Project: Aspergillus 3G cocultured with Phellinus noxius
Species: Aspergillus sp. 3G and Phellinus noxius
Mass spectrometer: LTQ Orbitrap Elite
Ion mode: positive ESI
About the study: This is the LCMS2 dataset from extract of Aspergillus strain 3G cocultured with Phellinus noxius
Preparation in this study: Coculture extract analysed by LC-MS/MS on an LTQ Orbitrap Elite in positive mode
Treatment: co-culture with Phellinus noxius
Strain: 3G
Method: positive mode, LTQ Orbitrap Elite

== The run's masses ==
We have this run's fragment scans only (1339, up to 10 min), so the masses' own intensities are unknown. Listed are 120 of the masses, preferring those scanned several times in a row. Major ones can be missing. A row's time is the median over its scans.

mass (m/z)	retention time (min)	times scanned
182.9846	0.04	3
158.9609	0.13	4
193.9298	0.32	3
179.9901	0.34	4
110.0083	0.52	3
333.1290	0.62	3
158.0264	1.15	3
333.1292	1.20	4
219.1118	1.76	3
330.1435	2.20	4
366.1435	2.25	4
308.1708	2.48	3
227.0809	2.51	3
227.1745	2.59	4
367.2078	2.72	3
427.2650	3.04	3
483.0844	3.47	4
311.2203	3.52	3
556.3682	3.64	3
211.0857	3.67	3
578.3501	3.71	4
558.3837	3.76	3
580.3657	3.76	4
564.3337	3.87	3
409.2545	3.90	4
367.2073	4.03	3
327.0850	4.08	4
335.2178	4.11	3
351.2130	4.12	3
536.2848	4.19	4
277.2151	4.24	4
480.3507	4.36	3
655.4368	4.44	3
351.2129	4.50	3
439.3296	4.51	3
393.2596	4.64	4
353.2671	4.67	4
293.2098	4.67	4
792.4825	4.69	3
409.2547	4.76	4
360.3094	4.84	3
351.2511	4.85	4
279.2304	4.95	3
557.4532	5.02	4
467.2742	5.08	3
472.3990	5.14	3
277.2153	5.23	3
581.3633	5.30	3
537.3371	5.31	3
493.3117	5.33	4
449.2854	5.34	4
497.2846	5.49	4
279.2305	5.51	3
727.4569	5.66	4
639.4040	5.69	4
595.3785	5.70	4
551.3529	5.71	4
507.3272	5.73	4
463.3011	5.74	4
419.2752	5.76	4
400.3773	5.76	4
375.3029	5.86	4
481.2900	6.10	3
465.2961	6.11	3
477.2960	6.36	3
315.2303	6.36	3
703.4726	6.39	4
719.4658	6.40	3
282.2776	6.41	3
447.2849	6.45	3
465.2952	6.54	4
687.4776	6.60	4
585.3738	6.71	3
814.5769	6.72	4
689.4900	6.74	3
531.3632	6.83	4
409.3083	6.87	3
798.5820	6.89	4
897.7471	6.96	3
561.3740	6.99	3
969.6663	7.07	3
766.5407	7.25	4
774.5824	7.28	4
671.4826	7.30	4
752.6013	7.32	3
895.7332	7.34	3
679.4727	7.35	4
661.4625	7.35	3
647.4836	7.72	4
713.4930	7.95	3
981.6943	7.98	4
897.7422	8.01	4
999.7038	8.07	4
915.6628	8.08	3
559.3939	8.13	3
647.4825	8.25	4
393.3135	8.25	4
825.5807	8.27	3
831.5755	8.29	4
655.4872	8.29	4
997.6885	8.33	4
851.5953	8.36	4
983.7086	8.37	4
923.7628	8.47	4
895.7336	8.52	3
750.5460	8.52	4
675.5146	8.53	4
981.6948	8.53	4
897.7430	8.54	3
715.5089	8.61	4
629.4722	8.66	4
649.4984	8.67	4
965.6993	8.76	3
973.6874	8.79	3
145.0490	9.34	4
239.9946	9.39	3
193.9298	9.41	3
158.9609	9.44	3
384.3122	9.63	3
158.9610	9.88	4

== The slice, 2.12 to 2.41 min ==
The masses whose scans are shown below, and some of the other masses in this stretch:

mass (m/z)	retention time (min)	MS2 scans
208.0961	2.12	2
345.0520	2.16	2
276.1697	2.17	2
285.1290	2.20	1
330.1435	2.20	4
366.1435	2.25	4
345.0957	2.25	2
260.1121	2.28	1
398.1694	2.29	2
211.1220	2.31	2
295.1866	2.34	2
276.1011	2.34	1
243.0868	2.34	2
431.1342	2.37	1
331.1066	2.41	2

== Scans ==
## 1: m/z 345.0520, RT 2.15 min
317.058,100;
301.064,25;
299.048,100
Ion C16H13N2O5S+, likely [M+H]+ of C16H12N2O5S; structure open.
Fragment ions:
- m/z 299.048 C15H11N2O3S+ (CH2O2 lost)
- m/z 301.064 C15H13N2O3S+ (CO2 lost)
- m/z 317.058 C15H13N2O4S+ (CO lost)

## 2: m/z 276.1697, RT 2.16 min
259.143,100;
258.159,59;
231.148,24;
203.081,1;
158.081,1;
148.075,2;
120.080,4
Tentative composition C15H22N3O2+.
Fragment ions:
- m/z 120.080 C8H10N+
- m/z 231.148 C14H19N2O+ (CH3NO lost)
- m/z 258.159 C15H20N3O+ (H2O lost)
- m/z 259.143 C15H19N2O2+ (NH3 lost)

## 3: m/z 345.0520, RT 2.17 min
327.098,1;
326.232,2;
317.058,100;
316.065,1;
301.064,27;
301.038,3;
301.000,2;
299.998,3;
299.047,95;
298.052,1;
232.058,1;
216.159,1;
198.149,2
Ion formula C16H13N2O5S+; adduct and structure open. This scan alone may not settle the call.
Fragment ions:
- m/z 299.047 C15H11N2O3S+ (CH2O2 lost)
- m/z 301.064 C15H13N2O3S+ (CO2 lost)
- m/z 317.058 C15H13N2O4S+ (CO lost)

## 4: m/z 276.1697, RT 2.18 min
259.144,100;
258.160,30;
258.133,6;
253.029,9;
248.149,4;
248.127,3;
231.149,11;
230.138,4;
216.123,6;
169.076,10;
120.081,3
Ion formula C15H22N3O2+; adduct and structure open.
Fragment ions:
- m/z 231.149 C14H19N2O+ (CH3NO lost)
- m/z 258.160 C15H20N3O+ (H2O lost)
- m/z 259.144 C15H19N2O2+ (NH3 lost)

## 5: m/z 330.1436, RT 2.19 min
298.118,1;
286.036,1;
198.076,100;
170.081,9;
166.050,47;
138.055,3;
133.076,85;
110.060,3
Ion C17H20N3O4+, likely [M+H]+ of C17H19N3O4; structure open.
Fragment ions:
- m/z 133.076 C8H9N2+
- m/z 166.050 C8H8NO3+
- m/z 170.081 C8H12NO3+
- m/z 198.076 C9H12NO4+

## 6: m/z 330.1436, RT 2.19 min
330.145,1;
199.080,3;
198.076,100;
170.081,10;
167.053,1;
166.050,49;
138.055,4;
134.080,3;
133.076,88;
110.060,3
Ion C17H20N3O4+, likely [M+H]+ of C17H19N3O4; structure open.
Fragment ions:
- m/z 133.076 C8H9N2+
- m/z 166.050 C8H8NO3+
- m/z 170.081 C8H12NO3+
- m/z 198.076 C9H12NO4+
- m/z 330.145 precursor

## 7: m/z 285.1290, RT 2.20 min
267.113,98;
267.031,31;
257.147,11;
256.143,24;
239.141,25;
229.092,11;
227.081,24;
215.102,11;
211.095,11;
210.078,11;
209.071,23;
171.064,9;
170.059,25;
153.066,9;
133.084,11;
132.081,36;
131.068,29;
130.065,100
Formula: undetermined. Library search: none.

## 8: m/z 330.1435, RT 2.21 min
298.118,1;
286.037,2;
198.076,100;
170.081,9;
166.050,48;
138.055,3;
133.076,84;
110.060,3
Ion C17H20N3O4+, likely [M+H]+ of C17H19N3O4; structure open.
Fragment ions:
- m/z 133.076 C8H9N2+
- m/z 166.050 C8H8NO3+
- m/z 170.081 C8H12NO3+
- m/z 198.076 C9H12NO4+

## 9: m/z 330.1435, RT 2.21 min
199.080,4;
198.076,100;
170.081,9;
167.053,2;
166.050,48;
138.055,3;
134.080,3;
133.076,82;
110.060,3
Ion C17H20N3O4+, likely [M+H]+ of C17H19N3O4; structure open.
Fragment ions:
- m/z 133.076 C8H9N2+
- m/z 166.050 C8H8NO3+
- m/z 170.081 C8H12NO3+
- m/z 198.076 C9H12NO4+

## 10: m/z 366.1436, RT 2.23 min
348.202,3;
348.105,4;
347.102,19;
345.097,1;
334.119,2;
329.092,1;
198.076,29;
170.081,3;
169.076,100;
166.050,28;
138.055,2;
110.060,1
Candidate ion formulas, none certain: C20H20N3O4+, score 0.33. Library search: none.

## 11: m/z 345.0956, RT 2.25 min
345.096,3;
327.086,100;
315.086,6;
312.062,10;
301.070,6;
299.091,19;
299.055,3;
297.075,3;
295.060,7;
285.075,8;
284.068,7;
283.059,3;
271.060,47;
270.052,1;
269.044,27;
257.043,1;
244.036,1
Ion formula C18H17O7+; adduct and structure open. Likely class: Benzopyrans.
Fragment ions:
- m/z 269.044 C15H9O5+ (C3H8O2 lost)
- m/z 271.060 C15H11O5+ (C3H6O2 lost)
- m/z 285.075 C16H13O5+ (C2H4O2 lost)
- m/z 295.060 C17H11O5+
- m/z 299.091 C17H15O5+ (CH2O2 lost)
- m/z 301.070 C16H13O6+ (C2H4O lost)
- m/z 315.086 C17H15O6+ (CH2O lost)
- m/z 327.086 C18H15O6+ (H2O lost)
- m/z 345.096 precursor

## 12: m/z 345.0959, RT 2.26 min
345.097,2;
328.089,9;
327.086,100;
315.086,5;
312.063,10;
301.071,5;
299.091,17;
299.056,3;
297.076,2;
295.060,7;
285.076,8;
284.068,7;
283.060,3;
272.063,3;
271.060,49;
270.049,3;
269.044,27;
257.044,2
Ion C18H17O7+, likely [M+H]+ of C18H16O7; structure open. Likely class: Benzopyrans.
Fragment ions:
- m/z 269.044 C15H9O5+ (C3H8O2 lost)
- m/z 271.060 C15H11O5+ (C3H6O2 lost)
- m/z 285.076 C16H13O5+ (C2H4O2 lost)
- m/z 295.060 C17H11O5+
- m/z 299.091 C17H15O5+ (CH2O2 lost)
- m/z 301.071 C16H13O6+ (C2H4O lost)
- m/z 312.063 C17H12O6+•
- m/z 315.086 C17H15O6+ (CH2O lost)
- m/z 327.086 C18H15O6+ (H2O lost)
- m/z 345.097 precursor

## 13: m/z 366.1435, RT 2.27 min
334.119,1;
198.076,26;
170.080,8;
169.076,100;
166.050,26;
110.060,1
Candidate ion formulas, none certain: C20H20N3O4+, score 0.41. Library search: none.

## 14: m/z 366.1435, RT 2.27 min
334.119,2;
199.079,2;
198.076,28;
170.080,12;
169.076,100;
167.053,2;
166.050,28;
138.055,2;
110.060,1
Candidate ion formulas, none certain: C20H20N3O4+, score 0.59. If right, neutral C20H19N3O4, [M+H]+. If C20H20N3O4+: peaks explained: 198.076 C9H12NO4+, 169.076 C11H9N2+, 166.050 C8H8NO3+. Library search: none.

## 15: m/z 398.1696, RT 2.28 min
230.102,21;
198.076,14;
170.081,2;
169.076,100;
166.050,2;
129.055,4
Ion C21H24N3O5+, likely [M+H]+ of C21H23N3O5; structure open.
Fragment ions:
- m/z 169.076 C11H9N2+
- m/z 198.076 C9H12NO4+
- m/z 230.102 C10H16NO5+

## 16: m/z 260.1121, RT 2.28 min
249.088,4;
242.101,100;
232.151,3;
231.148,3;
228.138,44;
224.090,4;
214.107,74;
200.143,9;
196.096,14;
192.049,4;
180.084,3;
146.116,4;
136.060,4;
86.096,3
Tentative composition C11H18NO6+. Likely class: Carboxylic acids and derivatives.
Fragment ions:
- m/z 196.096 C10H14NO3+ (CH2O2 + H2O lost)
- m/z 214.107 C10H16NO4+ (CH2O2 lost)
- m/z 242.101 C11H16NO5+ (H2O lost)

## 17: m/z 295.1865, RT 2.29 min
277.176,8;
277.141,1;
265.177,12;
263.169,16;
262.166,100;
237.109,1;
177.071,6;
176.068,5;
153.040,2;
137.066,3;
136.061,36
Losses from the precursor: CH2O to 265.177. Candidate ion formulas, none certain: C13H23N6O2+, score 0.81. If right, neutral C13H22N6O2, [M+H]+. If C13H23N6O2+: peaks explained: 265.177 C12H21N6O+, 136.061 C5H6N5+. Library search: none.

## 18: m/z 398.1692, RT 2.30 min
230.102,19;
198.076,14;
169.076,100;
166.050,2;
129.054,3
Ion C21H24N3O5+, likely [M+H]+ of C21H23N3O5; structure open.
Fragment ions:
- m/z 169.076 C11H9N2+
- m/z 198.076 C9H12NO4+
- m/z 230.102 C10H16NO5+

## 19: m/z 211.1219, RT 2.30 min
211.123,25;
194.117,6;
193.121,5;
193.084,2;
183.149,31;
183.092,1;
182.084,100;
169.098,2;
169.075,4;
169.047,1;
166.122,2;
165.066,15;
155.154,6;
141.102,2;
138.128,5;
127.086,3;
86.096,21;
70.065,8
Tentative composition C14H15N2+. This spectrum alone may not be enough to confirm it.
Ranked candidates for C14H14N2 [M+H]+:
- 3-Amino-9-ethylcarbazole, CCn1c2ccccc2c2cc(N)ccc21, p=0.46
- 1-propyl-9H-pyrido[3,4-b]indole, CCCc1nccc2c1[nH]c1ccccc12, p=0.20
- something else, p=0.34
Fragment ions:
- m/z 70.065 C4H8N+
- m/z 182.084 C12H10N2+•
- m/z 211.123 precursor

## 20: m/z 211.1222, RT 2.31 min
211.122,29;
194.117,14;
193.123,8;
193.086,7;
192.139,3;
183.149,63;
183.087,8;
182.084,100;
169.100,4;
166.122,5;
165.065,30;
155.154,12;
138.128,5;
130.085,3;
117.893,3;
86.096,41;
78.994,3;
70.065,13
Tentative composition C14H15N2+. This spectrum alone may not be enough to confirm it.

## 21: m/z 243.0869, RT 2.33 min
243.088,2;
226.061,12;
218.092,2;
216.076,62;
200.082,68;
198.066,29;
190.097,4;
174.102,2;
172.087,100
lumichrome, C12H10N4O2, [M+H]+, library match (level 2). SMILES Cc1cc2nc3[nH]c(=O)[nH]c(=O)c3nc2cc1C. (Organoheterocyclic compounds / Pteridines and derivatives).
Fragment ions:
- m/z 172.087 C10H10N3+ (C2HNO2 lost)
- m/z 198.066 C11H8N3O+ (CH3NO lost)
- m/z 200.082 C11H10N3O+ (HNCO lost)
- m/z 216.076 C11H10N3O2+ (HCN lost)
- m/z 243.088 precursor

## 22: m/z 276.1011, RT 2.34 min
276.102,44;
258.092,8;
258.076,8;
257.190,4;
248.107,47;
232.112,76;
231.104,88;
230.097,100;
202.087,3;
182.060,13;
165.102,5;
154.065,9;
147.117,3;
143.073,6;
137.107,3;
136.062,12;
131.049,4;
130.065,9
Tentative composition C18H14NO2+.
Fragment ions:
- m/z 130.065 C9H8N+
- m/z 154.065 C11H8N+
- m/z 182.060 C12H8NO+ (C6H6O lost)
- m/z 230.097 C17H12N+ (CH2O2 lost)
- m/z 231.104 C17H13N+•
- m/z 232.112 C17H14N+ (CO2 lost)
- m/z 248.107 C17H14NO+ (CO lost)
- m/z 276.102 precursor

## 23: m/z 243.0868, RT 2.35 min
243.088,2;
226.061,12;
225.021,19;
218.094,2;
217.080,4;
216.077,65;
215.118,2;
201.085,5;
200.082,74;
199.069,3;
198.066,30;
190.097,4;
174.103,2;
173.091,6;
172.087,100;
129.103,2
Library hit: lumichrome; C12H10N4O2; [M+H]+; Cc1cc2nc3[nH]c(=O)[nH]c(=O)c3nc2cc1C. No standard was run, so an isomer is possible. Compound class: Organoheterocyclic compounds / Pteridines and derivatives.
Fragment ions:
- m/z 172.087 C10H10N3+ (C2HNO2 lost)
- m/z 198.066 C11H8N3O+ (CH3NO lost)
- m/z 200.082 C11H10N3O+ (HNCO lost)
- m/z 216.077 C11H10N3O2+ (HCN lost)
- m/z 243.088 precursor

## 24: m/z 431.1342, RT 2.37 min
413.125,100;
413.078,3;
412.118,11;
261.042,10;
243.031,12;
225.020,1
Losses from the precursor: H2O to 413.125. Candidate ion formulas, none certain: C20H20FN4O6+, score 0.16; C22H24ClN2O5+, score 0.14. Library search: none.

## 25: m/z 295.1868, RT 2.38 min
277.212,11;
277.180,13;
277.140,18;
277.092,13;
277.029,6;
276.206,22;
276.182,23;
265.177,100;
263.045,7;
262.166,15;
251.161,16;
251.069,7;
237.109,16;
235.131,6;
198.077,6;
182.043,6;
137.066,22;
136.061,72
Losses from the precursor: CH2O to 265.177. Low-mass fragments fit 136.061 C5H6N5+. Formula: undetermined. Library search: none.

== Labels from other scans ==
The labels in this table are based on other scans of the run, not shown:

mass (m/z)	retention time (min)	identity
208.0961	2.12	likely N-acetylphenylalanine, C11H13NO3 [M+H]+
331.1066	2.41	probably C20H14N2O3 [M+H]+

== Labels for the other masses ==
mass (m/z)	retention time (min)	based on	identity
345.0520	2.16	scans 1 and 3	probably C16H12N2O5S [M+H]+
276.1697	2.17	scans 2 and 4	tentatively C15H22N3O2+
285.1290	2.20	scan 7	not assigned
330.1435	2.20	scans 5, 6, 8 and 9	probably C17H19N3O4 [M+H]+
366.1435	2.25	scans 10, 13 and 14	not assigned
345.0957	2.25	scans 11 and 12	probably C18H16O7 [M+H]+
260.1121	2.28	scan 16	tentatively C11H18NO6+
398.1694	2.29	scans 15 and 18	probably C21H23N3O5 [M+H]+
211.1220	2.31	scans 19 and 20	tentatively C14H15N2+
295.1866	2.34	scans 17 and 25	not assigned
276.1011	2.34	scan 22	tentatively C18H14NO2+
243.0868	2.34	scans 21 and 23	putatively lumichrome, C12H10N4O2 [M+H]+
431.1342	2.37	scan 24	not assigned